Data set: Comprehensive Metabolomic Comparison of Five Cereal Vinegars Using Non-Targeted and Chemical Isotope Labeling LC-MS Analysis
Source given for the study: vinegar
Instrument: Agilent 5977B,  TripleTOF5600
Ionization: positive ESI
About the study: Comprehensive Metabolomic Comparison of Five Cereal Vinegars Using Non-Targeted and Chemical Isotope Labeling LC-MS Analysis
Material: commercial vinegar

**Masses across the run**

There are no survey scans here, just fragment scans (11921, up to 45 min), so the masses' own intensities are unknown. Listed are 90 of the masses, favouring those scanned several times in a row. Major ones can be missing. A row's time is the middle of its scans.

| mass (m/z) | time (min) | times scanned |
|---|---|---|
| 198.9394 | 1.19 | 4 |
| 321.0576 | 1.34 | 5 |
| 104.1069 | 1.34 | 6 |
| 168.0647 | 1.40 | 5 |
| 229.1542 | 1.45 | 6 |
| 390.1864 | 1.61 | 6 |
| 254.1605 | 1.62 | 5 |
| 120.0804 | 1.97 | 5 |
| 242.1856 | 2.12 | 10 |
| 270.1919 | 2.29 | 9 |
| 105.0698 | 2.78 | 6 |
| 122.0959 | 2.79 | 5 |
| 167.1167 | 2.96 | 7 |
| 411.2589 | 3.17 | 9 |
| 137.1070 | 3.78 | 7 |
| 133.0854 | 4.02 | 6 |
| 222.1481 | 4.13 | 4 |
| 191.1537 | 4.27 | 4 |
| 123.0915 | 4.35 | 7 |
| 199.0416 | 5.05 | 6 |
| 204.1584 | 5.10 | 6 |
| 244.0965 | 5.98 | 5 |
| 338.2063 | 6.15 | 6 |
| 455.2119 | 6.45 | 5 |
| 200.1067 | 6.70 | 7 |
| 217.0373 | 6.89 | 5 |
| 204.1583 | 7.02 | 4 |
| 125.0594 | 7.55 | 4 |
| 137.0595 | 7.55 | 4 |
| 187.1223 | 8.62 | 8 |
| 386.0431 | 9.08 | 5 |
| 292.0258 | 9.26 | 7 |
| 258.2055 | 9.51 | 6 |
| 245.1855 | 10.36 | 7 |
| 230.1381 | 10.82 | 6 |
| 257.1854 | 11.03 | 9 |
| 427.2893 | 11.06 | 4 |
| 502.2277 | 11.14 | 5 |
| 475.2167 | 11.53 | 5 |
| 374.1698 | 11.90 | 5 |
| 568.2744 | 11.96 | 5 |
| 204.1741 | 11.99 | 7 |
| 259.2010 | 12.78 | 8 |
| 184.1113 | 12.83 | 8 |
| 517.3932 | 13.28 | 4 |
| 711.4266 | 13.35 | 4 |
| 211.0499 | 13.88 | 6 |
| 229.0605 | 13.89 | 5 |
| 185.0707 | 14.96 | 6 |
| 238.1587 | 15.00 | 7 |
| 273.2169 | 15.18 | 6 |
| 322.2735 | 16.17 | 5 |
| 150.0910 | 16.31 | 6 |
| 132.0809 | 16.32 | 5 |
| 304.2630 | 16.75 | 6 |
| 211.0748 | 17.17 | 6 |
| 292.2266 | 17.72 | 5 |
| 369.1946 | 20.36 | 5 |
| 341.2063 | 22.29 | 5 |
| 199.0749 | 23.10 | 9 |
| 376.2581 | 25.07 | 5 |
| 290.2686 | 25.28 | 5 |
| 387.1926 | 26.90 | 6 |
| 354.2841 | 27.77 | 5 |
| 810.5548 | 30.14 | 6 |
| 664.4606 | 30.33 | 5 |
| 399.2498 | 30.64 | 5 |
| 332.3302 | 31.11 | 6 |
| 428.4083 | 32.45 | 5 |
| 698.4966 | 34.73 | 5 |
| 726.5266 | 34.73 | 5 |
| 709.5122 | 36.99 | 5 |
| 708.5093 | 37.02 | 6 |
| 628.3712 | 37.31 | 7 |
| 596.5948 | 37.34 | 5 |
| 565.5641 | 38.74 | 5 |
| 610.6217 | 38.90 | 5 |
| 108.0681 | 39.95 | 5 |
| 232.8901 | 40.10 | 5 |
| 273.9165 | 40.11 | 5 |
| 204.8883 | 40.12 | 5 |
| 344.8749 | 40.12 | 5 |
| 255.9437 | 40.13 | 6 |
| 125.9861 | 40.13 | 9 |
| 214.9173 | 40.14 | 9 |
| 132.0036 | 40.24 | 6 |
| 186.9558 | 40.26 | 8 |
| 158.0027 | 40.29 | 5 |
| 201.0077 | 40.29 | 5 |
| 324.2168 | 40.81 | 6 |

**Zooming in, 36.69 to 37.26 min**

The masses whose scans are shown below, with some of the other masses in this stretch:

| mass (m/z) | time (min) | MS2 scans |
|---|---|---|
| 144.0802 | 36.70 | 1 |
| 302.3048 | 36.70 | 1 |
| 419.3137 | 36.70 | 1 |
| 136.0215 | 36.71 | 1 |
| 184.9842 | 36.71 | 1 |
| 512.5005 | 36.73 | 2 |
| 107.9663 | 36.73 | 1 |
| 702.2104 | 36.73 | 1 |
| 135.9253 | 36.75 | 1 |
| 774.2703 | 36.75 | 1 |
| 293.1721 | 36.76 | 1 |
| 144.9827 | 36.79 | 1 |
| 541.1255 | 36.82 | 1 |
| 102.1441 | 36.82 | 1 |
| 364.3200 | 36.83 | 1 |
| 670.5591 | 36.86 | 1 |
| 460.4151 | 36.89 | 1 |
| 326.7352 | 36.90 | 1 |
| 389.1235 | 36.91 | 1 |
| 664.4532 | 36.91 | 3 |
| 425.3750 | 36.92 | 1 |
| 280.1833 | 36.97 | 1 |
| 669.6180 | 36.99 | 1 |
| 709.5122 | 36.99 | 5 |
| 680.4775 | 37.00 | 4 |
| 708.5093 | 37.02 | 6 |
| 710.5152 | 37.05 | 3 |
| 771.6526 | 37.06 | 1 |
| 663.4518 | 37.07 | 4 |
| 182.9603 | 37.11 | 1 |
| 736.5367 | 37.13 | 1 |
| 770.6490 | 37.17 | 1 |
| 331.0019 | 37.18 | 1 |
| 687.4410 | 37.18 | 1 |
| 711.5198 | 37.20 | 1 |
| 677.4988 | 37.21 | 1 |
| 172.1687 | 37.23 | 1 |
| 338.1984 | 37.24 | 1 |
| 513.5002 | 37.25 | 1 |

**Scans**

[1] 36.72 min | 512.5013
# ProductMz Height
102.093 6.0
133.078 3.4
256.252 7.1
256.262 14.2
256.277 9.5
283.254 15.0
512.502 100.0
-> Best ion formula, uncertain: C32H66NO3+.

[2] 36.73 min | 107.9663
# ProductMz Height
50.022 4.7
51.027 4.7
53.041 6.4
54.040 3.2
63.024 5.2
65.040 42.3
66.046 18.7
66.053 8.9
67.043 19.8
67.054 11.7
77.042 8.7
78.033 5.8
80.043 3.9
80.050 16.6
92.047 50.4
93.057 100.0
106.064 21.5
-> No formula scored well. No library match.

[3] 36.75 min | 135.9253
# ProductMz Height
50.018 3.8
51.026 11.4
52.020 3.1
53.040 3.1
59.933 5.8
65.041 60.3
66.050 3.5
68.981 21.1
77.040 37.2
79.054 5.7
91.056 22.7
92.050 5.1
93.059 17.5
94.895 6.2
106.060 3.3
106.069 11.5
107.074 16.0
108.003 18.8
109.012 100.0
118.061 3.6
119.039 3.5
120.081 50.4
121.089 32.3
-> No formula scored well. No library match.

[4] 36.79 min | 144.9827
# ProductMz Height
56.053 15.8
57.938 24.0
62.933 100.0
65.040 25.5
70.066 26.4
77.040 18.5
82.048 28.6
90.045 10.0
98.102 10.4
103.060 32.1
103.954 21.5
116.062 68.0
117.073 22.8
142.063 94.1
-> Best ion formula, uncertain: C5H2N2NaS+.

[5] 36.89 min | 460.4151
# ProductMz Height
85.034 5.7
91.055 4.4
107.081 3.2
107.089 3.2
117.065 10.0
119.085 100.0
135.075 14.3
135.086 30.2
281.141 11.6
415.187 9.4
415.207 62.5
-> Small ions: 119.085 C9H11+, 117.065 C4H9N2O2+. No formula scored well. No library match.

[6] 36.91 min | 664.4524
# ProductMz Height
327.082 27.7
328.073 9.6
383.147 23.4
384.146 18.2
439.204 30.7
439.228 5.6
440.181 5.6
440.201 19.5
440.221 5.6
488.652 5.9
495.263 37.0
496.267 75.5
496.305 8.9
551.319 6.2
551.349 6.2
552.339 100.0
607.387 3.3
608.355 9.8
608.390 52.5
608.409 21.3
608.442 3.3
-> Losses from the precursor: C4H8 to 608.390. Tentative formulas, best first: C34H67NO9P+ 0.22. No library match.

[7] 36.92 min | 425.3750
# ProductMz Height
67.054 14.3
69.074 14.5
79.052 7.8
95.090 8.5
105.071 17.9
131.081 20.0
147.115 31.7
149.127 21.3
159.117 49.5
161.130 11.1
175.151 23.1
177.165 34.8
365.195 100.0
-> Small ions: 159.117 C12H15+, 149.127 C6H17N2O2+, 131.081 C5H11N2O2+, 105.071 C8H9+, 67.054 C5H7+. No formula scored well. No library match.

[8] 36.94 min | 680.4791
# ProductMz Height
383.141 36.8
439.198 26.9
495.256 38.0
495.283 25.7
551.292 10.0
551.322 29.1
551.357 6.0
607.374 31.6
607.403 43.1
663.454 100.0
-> Best ion formula, uncertain: C42H67NO4P+. A better scan would help confirm this.

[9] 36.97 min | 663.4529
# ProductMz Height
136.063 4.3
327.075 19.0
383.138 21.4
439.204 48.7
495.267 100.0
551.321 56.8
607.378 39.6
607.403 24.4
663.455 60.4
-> Composition C42H64O4P+; not identified further. A better scan would help confirm this.

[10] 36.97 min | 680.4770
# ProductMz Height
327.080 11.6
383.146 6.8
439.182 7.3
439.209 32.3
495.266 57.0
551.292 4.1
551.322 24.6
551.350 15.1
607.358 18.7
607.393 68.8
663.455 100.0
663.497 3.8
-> [M+NH4]+ of C42H63O4P, probably Tris(2,4-di-tert-butylphenyl)phosphate, CC(C)(C)c1ccc(OP(=O)(Oc2ccc(C(C)(C)C)cc2C(C)(C)C)Oc2ccc(C(C)(C)C)cc2C(C)(C)C)c(C(C)(C)C)c1. (p = 0.71).
Structure candidates for C42H63O4P [M+NH4]+, most likely first:
- Tris(2,4-di-tert-butylphenyl)phosphate, CC(C)(C)c1ccc(OP(=O)(Oc2ccc(C(C)(C)C)cc2C(C)(C)C)Oc2ccc(C(C)(C)C)cc2C(C)(C)C)c(C(C)(C)C)c1: 0.71
- tris(3,5-ditert-butylphenyl) phosphate, CC(C)(C)c1cc(OP(=O)(Oc2cc(C(C)(C)C)cc(C(C)(C)C)c2)Oc2cc(C(C)(C)C)cc(C(C)(C)C)c2)cc(C(C)(C)C)c1: 0.04
- not listed: 0.25
Assigned peaks:
- 663.455: C42H64O4P+
- 607.393: C38H56O4P+
- 551.350: C34H50NO3P+•
- 495.266: C30H40O4P+

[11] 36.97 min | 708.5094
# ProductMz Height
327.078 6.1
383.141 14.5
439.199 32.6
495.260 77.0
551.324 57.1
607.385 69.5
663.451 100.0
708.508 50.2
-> Losses from the precursor: C2H7N to 663.451. Tentative formulas, best first: C37H76NO7P2+ 0.22. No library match.

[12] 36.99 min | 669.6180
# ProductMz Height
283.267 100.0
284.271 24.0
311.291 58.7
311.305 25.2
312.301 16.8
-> Best ion formula, uncertain: C41H82NO5+. What was isolated is the M+1 isotope of that ion.

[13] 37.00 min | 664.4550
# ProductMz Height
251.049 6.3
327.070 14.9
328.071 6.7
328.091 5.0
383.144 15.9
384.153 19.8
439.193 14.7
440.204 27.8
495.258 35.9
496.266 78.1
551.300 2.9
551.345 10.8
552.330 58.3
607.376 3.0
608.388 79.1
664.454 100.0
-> Composition C42H64O4P+; not identified further. What was isolated is the M+1 isotope of that ion.

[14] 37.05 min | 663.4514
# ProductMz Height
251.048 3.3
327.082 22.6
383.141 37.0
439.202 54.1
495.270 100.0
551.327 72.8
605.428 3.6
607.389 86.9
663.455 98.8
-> Comes out with scan 10, and the two masses fit one molecule, C42H63O4P, as [M+NH4]+ there and [M+H]+ here. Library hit: Tris(2,4-di-tert-butylphenyl)phosphate; C42H63O4P; [M+H]+; CC(C)(C)c1ccc(OP(=O)(Oc2ccc(C(C)(C)C)cc2C(C)(C)C)Oc2ccc(C(C)(C)C)cc2C(C)(C)C)c(C(C)(C)C)c1.
Assigned peaks:
- 663.455: C42H64O4P+ (precursor)
- 607.389: C38H56O4P+
- 551.327: C34H48O4P+
- 495.270: C30H40O4P+
- 439.202: C26H32O4P+
- 383.141: C22H24O4P+

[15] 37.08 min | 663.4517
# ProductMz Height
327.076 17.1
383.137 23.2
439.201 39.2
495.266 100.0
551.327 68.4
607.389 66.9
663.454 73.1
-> Appears at about the same time as scan 10, and together they fit one molecule, C42H63O4P, as [M+NH4]+ there and [M+H]+ here. Level 2: Tris(2,4-di-tert-butylphenyl)phosphate | C42H63O4P | [M+H]+ | CC(C)(C)c1ccc(OP(=O)(Oc2ccc(C(C)(C)C)cc2C(C)(C)C)Oc2ccc(C(C)(C)C)cc2C(C)(C)C)c(C(C)(C)C)c1.
Assigned peaks:
- 663.454: C42H64O4P+ (precursor)
- 607.389: C38H56O4P+
- 551.327: C34H48O4P+
- 495.266: C30H40O4P+
- 439.201: C26H32O4P+

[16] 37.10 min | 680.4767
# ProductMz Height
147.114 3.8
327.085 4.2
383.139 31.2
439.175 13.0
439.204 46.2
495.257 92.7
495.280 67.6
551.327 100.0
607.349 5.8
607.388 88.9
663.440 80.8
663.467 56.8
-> Best ion formula, uncertain: C42H67NO4P+. Another ion of the same compound would help confirm this.

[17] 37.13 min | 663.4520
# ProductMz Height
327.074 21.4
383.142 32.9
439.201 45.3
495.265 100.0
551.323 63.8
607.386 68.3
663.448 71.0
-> Elutes with scan 10, and together they fit one molecule, C42H63O4P, as [M+NH4]+ there and [M+H]+ here. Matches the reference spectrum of Tris(2,4-di-tert-butylphenyl)phosphate. Formula C42H63O4P, ion [M+H]+, structure c1c(C(C)(C)C)ccc(OP(=O)(Oc2ccc(C(C)(C)C)cc2C(C)(C)C)Oc2ccc(C(C)(C)C)cc2C(C)(C)C)c1C(C)(C)C. Regioisomers cannot be ruled out by MS2.
Assigned peaks:
- 663.448: C42H64O4P+ (precursor)
- 495.265: C30H40O4P+
- 439.201: C26H32O4P+
- 383.142: C22H24O4P+

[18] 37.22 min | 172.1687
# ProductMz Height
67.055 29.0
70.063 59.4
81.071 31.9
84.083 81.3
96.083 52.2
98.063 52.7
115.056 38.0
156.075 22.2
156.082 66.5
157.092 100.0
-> Best ion formula, uncertain: C10H22NO+. Much of the strong signal is not assigned to this ion.

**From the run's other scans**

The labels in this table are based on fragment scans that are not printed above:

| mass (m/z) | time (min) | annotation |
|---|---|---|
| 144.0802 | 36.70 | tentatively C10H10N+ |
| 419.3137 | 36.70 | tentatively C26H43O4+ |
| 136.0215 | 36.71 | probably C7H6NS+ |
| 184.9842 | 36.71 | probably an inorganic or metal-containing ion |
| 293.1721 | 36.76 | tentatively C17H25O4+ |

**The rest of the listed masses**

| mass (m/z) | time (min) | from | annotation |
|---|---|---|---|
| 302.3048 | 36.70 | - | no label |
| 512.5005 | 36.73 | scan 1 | tentatively C32H66NO3+ |
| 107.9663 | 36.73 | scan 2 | no label |
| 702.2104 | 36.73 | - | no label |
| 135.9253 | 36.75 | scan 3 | no label |
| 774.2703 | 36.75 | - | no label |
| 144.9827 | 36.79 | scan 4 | tentatively C5H2N2NaS+ |
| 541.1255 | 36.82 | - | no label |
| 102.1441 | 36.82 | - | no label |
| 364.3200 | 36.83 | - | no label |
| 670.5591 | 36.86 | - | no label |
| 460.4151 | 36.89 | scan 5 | no label |
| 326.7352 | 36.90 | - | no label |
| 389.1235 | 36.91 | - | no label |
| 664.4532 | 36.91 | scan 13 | perhaps an isotope peak of C42H64O4P+ |
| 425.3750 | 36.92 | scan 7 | no label |
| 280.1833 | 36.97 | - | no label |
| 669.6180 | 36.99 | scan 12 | perhaps an isotope peak of C41H82NO5+ |
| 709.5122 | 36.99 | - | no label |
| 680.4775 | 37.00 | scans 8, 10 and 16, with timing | probably [M+NH4]+ of the molecule that gives 663.4518 (putatively Tris(2,4-di-tert-butylphenyl)phosphate), usually a lab contaminant |
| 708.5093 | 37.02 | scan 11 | no label |
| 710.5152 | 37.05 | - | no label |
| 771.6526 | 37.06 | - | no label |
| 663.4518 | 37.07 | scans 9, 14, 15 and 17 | putatively Tris(2,4-di-tert-butylphenyl)phosphate, C42H63O4P [M+H]+, usually a lab contaminant |
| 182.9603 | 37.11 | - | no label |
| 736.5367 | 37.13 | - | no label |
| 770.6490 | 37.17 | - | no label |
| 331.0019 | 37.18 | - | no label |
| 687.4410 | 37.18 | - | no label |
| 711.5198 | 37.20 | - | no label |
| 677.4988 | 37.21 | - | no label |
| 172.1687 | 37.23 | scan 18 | tentatively C10H22NO+ (the spectrum may be mixed) |
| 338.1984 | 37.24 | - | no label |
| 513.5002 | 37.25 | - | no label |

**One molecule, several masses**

- At 37.07 min, 2 masses probably come from one molecule, putatively Tris(2,4-di-tert-butylphenyl)phosphate (C42H63O4P), usually a lab contaminant: 663.4518 [M+H]+ and 680.4775 [M+NH4]+.